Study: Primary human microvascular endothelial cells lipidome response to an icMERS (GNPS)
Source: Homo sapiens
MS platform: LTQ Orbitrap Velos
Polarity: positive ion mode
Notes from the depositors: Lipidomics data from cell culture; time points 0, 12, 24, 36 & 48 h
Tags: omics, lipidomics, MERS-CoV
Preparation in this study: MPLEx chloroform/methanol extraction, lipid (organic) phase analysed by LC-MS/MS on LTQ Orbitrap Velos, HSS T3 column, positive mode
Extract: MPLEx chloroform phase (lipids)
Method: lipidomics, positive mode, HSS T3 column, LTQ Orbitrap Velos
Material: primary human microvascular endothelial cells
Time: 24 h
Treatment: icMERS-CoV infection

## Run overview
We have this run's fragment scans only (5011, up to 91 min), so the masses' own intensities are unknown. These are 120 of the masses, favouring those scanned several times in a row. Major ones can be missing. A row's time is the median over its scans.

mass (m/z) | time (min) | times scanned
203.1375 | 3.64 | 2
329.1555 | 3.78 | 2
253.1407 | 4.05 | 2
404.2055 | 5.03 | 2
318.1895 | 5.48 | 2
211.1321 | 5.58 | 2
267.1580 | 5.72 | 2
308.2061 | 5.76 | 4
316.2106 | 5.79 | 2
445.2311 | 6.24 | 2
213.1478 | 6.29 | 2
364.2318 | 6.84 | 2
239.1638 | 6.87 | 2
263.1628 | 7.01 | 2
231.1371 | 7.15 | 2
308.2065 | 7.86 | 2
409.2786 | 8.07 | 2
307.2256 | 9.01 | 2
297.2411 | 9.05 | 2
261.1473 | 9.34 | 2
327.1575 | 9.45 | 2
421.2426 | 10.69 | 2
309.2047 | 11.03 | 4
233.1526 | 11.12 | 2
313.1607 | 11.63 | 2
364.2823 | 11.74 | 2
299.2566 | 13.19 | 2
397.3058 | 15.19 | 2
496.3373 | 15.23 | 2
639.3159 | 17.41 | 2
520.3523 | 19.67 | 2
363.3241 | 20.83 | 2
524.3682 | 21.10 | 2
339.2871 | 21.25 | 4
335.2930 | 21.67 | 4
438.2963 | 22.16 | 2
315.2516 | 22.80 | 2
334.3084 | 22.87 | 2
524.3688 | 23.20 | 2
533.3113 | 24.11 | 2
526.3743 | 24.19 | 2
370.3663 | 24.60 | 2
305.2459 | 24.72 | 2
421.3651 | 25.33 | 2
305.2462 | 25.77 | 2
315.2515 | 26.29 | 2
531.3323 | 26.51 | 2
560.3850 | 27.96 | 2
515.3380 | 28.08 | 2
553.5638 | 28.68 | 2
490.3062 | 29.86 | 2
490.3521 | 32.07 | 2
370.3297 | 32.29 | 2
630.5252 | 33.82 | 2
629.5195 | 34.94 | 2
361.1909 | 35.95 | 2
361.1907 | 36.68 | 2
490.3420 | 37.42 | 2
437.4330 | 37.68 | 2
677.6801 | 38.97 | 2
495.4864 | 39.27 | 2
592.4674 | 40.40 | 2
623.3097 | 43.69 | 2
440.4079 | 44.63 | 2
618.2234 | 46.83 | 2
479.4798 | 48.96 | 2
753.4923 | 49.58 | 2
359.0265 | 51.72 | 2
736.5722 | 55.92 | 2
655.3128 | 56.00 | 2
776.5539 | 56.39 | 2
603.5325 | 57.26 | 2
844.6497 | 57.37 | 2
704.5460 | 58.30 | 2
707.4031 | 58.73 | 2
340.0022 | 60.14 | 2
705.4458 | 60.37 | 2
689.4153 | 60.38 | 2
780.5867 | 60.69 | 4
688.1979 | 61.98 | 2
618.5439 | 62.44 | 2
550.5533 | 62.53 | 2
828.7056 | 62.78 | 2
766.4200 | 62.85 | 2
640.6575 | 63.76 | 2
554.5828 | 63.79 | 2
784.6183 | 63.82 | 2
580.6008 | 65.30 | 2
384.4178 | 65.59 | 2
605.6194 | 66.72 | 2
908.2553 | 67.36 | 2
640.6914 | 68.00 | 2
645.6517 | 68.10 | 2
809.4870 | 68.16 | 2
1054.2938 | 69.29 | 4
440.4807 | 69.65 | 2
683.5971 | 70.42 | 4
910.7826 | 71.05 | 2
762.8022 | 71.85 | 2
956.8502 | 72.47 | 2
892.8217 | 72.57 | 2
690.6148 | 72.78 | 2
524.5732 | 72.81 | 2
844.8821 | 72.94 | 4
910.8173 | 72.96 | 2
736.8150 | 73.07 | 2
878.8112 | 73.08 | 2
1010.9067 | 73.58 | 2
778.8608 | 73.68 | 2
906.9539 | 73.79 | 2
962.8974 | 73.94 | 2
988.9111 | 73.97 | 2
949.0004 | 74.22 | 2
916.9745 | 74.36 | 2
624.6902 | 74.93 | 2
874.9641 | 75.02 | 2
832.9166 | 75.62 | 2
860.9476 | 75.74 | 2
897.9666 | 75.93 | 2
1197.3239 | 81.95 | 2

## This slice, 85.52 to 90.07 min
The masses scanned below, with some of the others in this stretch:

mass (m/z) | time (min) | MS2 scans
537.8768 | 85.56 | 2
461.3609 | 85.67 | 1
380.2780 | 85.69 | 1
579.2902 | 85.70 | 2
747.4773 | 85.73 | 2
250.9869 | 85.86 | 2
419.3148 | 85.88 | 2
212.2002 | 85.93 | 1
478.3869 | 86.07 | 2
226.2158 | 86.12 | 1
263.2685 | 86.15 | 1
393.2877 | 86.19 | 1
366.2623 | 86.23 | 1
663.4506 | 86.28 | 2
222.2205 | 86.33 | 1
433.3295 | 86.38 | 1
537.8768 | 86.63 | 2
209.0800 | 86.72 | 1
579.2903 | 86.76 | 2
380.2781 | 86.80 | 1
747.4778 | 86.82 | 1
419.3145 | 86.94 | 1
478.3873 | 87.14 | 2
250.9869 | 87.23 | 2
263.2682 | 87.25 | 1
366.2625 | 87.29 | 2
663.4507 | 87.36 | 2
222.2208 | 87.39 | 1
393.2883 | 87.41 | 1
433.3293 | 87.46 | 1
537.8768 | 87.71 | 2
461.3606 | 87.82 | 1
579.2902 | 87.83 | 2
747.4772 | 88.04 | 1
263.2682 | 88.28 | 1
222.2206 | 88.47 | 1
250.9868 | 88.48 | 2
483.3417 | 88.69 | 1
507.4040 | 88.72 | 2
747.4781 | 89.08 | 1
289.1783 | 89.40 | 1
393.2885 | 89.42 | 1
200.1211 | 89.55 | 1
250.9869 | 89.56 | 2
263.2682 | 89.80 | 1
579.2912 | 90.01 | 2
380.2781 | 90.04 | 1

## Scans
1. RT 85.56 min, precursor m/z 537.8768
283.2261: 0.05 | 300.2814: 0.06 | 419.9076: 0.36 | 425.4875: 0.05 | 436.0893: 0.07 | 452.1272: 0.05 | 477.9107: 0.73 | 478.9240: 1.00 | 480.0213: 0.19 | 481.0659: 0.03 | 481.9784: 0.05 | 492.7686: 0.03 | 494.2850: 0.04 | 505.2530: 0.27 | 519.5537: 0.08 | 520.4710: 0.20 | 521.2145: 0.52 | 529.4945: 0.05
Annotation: Reads as inorganic or metal-containing ion. This scan alone may not settle the call. Confidence 0.78.

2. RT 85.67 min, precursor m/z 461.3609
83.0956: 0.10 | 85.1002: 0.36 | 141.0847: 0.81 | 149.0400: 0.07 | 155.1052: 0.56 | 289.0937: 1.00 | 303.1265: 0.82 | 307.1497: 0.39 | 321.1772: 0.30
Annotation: Tentative composition C29H49O4+. Another ion of the same compound would help confirm this. Much of the strong signal is not assigned to this ion.

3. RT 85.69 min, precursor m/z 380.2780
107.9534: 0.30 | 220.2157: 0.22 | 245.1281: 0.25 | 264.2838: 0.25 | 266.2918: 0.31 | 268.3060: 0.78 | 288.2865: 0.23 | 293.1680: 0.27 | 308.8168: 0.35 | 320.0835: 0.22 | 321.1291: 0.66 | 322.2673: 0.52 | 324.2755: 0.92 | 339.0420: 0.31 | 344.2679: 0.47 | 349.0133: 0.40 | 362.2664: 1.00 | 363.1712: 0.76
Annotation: Composition C22H38NO4+; not identified further.

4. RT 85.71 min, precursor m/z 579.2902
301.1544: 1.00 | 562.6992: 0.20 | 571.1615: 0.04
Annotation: Tentative composition C32H44NaO8+. This scan alone may not settle the call. Confidence 0.74.
Peaks:
301.1544 C20H22NaO+

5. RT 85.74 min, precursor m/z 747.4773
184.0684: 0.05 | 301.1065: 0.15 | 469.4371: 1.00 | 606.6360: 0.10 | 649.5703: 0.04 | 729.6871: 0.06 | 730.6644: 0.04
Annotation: Tentative composition C44H68NaO8+. Confidence 0.67.
Peaks:
301.1065 C17H17O5+

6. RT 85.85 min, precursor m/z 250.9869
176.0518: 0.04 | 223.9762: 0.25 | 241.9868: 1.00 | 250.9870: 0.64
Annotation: Reads as inorganic or metal-containing ion. This scan alone may not settle the call. Confidence 0.78.

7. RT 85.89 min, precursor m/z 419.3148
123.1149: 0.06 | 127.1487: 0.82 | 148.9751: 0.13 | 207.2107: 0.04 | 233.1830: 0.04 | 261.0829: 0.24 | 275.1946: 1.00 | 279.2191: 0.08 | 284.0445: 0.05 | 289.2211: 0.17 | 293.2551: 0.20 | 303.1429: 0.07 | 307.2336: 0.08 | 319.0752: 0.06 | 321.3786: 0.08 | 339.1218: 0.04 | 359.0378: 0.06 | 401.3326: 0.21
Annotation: Tentative composition C26H43O4+. This scan alone may not settle the call. Much of the strong signal is not assigned to this ion.

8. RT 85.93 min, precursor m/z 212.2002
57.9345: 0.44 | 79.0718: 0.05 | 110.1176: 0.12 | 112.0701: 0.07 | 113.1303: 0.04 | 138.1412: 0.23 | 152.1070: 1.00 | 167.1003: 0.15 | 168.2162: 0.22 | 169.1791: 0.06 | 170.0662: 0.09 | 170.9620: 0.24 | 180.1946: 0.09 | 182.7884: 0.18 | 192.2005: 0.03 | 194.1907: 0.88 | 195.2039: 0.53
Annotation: Tentative composition C13H26NO+.

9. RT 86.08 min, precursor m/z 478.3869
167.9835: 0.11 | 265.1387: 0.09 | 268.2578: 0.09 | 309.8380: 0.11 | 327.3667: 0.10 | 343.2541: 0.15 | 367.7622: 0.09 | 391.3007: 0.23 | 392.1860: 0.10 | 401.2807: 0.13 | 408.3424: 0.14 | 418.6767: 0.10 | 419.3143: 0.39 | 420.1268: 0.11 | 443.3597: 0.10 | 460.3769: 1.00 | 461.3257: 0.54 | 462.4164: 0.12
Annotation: Composition C29H52NO4+; not identified further.

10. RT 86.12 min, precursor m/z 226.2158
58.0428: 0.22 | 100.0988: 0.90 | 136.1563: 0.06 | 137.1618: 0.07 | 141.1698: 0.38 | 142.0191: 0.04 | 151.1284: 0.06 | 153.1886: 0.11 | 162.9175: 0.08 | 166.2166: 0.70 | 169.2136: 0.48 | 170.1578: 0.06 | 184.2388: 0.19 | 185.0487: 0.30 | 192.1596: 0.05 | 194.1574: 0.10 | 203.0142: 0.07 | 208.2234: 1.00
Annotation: Tentative composition C14H28NO+. Another ion of the same compound would help confirm this. Much of the strong signal is not assigned to this ion.

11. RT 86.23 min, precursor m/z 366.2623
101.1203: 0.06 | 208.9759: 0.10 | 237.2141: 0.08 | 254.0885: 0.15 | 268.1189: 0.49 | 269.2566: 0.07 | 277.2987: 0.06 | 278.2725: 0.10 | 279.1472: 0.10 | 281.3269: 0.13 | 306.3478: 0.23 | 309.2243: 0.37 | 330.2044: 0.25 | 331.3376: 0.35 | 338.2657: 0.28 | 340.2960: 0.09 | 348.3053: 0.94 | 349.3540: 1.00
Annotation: Tentative composition C21H36NO4+. This scan alone may not settle the call. Much of the strong signal is not assigned to this ion.

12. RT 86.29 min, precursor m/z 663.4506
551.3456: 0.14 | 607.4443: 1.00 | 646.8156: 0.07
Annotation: Composition C42H64O4P+; not identified further. This scan alone may not settle the call. Much of the strong signal is not assigned to this ion.

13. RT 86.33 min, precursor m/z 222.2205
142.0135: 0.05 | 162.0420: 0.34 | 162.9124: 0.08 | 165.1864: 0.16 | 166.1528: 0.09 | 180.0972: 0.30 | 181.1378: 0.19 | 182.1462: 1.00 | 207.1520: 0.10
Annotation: Tentative composition C15H28N+.

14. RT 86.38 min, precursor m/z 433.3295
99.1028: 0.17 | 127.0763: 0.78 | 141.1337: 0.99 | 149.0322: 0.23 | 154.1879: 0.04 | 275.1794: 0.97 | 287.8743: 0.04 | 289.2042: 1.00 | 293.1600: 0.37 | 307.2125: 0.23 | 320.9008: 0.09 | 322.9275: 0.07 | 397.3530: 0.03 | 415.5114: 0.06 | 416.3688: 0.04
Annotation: Tentative composition C27H45O4+. This scan alone may not settle the call. Much of the strong signal is not assigned to this ion.

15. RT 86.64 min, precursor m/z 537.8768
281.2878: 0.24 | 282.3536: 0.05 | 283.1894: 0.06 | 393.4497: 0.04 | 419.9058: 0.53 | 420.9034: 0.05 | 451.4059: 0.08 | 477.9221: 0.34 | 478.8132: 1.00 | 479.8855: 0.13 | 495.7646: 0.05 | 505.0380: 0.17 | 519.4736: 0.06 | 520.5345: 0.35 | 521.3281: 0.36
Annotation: Reads as inorganic or metal-containing ion. This scan alone may not settle the call. Confidence 0.78.

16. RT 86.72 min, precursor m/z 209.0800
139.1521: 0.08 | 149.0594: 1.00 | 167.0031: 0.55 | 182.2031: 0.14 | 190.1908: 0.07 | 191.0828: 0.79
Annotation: Tentative composition C11H13O4+.

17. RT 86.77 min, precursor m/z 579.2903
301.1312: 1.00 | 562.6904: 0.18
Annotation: Tentative composition C32H44NaO8+. This scan alone may not settle the call.

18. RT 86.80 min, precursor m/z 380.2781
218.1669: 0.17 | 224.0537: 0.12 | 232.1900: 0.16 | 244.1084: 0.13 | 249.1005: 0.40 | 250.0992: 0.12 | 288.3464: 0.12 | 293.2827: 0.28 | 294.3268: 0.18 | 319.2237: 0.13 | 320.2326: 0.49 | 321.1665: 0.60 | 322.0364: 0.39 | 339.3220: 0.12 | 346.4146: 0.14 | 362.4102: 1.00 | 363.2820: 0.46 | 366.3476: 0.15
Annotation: Tentative composition C22H38NO4+.

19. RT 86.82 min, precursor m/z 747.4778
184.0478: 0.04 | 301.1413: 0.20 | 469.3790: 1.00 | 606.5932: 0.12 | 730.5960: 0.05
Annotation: Tentative composition C44H68NaO8+. Confidence 0.78.
Peaks:
301.1413 C18H21O4+

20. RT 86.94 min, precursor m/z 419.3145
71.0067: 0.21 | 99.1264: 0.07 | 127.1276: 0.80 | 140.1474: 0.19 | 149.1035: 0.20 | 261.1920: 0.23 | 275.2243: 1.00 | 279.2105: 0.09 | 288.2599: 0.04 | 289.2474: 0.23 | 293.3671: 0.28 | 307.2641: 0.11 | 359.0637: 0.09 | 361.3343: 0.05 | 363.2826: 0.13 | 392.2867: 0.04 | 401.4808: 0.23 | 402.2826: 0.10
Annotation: Tentative composition C26H43O4+. This scan alone may not settle the call. Much of the strong signal is not assigned to this ion.

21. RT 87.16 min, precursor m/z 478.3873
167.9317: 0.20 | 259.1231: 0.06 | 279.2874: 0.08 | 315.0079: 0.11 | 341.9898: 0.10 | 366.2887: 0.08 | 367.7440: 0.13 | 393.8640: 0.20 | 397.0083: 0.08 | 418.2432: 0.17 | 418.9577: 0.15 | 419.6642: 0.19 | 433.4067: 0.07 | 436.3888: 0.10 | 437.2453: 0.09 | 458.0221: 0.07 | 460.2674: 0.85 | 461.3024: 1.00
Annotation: Tentative composition C29H52NO4+. Much of the strong signal is not assigned to this ion.

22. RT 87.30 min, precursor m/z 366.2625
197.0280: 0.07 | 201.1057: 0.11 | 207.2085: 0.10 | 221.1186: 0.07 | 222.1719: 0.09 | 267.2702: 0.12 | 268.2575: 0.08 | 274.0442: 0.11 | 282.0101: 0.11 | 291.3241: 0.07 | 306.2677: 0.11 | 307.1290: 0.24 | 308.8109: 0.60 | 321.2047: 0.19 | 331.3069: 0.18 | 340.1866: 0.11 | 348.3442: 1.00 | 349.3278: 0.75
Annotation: Tentative composition C21H36NO4+. This scan alone may not settle the call. Much of the strong signal is not assigned to this ion.

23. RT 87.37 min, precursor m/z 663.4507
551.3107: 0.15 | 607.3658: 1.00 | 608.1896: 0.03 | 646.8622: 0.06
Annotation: Composition C42H64O4P+; not identified further. This scan alone may not settle the call. Much of the strong signal is not assigned to this ion.

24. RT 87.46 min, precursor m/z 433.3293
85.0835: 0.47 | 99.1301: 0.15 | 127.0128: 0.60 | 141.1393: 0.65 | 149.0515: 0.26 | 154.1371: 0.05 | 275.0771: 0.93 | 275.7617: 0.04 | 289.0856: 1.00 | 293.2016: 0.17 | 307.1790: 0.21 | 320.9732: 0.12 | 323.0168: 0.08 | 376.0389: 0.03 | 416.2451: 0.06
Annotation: Tentative composition C27H45O4+. This scan alone may not settle the call. Much of the strong signal is not assigned to this ion.

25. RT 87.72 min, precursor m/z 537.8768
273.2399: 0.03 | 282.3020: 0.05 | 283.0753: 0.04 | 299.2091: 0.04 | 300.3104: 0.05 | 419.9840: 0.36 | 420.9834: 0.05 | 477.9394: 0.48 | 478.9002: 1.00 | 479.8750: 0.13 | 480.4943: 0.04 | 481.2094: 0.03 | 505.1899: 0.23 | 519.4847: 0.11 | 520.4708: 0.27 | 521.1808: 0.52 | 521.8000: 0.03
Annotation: Reads as inorganic or metal-containing ion. This scan alone may not settle the call. Confidence 0.78.

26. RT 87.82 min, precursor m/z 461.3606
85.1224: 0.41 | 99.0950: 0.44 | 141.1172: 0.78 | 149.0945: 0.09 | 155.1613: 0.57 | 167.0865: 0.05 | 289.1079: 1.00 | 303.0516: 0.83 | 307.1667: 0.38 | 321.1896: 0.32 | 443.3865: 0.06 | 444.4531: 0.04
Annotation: Tentative composition C29H49O4+. Another ion of the same compound would help confirm this. Much of the strong signal is not assigned to this ion.

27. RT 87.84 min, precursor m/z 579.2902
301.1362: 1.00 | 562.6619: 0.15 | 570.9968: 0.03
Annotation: Tentative composition C32H44NaO8+. Much of the strong signal is not assigned to this ion.

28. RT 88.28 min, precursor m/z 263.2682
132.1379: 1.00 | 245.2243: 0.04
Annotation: Tentative composition C14H35N2O2+. Confidence 0.62.
Peaks:
132.1379 C7H18NO+

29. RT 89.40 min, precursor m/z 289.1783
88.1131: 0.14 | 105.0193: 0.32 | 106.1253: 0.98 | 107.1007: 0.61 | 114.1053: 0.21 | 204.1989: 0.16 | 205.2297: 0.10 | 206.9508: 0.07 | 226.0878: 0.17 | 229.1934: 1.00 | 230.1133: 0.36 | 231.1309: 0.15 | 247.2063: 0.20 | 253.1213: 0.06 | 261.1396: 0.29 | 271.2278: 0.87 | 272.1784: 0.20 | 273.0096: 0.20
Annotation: Tentative composition C18H25O3+. Much of the strong signal is not assigned to this ion.

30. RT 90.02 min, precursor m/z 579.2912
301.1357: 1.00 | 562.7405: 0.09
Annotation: Tentative composition C32H44NaO8+. This scan alone may not settle the call. Much of the strong signal is not assigned to this ion.

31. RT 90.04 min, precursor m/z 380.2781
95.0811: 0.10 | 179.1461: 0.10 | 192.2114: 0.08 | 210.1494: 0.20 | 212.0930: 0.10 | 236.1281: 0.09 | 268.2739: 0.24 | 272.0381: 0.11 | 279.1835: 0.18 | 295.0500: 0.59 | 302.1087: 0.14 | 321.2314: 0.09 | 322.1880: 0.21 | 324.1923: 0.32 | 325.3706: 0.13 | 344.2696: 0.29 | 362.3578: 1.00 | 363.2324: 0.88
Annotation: Tentative composition C22H38NO4+. This scan alone may not settle the call. Much of the strong signal is not assigned to this ion.

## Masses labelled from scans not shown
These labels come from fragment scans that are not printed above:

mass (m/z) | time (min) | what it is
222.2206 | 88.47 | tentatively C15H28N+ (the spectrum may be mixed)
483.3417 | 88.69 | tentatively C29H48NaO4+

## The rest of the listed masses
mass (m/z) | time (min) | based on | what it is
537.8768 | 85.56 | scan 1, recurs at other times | probably an inorganic or metal-containing ion (perhaps background, or a peak's tail)
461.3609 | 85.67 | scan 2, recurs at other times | tentatively C29H49O4+ (the spectrum may be mixed) (perhaps background, or a peak's tail)
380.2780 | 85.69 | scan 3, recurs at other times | probably C22H38NO4+ (perhaps background, or a peak's tail)
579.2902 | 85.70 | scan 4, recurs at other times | tentatively C32H44NaO8+ (perhaps background, or a peak's tail)
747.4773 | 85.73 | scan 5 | tentatively C44H68NaO8+
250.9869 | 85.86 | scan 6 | probably an inorganic or metal-containing ion
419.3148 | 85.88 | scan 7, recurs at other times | tentatively C26H43O4+ (the spectrum may be mixed) (perhaps background, or a peak's tail)
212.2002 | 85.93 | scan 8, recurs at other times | tentatively C13H26NO+ (perhaps background, or a peak's tail)
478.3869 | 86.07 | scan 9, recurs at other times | probably C29H52NO4+ (perhaps background, or a peak's tail)
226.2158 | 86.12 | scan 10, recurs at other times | tentatively C14H28NO+ (the spectrum may be mixed) (perhaps background, or a peak's tail)
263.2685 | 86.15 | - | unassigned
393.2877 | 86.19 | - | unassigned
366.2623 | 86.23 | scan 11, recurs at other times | tentatively C21H36NO4+ (the spectrum may be mixed) (perhaps background, or a peak's tail)
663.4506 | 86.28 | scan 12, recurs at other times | probably C42H64O4P+ (the spectrum may be mixed) (perhaps background, or a peak's tail)
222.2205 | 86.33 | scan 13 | tentatively C15H28N+
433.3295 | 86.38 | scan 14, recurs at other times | tentatively C27H45O4+ (the spectrum may be mixed) (perhaps background, or a peak's tail)
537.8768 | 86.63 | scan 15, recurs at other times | probably an inorganic or metal-containing ion (perhaps background, or a peak's tail)
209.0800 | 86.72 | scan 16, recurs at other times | tentatively C11H13O4+ (perhaps background, or a peak's tail)
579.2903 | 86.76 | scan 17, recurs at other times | tentatively C32H44NaO8+ (perhaps background, or a peak's tail)
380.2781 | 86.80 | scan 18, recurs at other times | tentatively C22H38NO4+ (perhaps background, or a peak's tail)
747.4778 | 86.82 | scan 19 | tentatively C44H68NaO8+
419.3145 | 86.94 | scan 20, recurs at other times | tentatively C26H43O4+ (the spectrum may be mixed) (perhaps background, or a peak's tail)
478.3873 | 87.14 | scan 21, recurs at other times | tentatively C29H52NO4+ (the spectrum may be mixed) (perhaps background, or a peak's tail)
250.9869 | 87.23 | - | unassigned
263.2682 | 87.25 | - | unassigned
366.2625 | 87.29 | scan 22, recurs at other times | tentatively C21H36NO4+ (the spectrum may be mixed) (perhaps background, or a peak's tail)
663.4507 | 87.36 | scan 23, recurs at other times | probably C42H64O4P+ (the spectrum may be mixed) (perhaps background, or a peak's tail)
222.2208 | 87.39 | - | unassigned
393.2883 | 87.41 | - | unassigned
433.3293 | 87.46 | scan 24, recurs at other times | tentatively C27H45O4+ (the spectrum may be mixed) (perhaps background, or a peak's tail)
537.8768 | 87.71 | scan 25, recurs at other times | probably an inorganic or metal-containing ion (perhaps background, or a peak's tail)
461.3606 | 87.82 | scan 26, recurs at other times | tentatively C29H49O4+ (the spectrum may be mixed) (perhaps background, or a peak's tail)
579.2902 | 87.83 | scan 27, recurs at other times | tentatively C32H44NaO8+ (the spectrum may be mixed) (perhaps background, or a peak's tail)
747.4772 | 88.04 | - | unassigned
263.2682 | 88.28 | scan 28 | tentatively C14H35N2O2+
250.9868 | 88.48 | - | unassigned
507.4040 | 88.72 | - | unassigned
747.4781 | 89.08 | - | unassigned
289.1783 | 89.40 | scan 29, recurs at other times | tentatively C18H25O3+ (the spectrum may be mixed) (perhaps background, or a peak's tail)
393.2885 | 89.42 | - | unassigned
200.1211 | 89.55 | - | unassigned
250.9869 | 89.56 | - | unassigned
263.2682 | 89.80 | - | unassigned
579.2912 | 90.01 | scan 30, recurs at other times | tentatively C32H44NaO8+ (the spectrum may be mixed) (perhaps background, or a peak's tail)
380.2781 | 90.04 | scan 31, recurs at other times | tentatively C22H38NO4+ (the spectrum may be mixed) (perhaps background, or a peak's tail)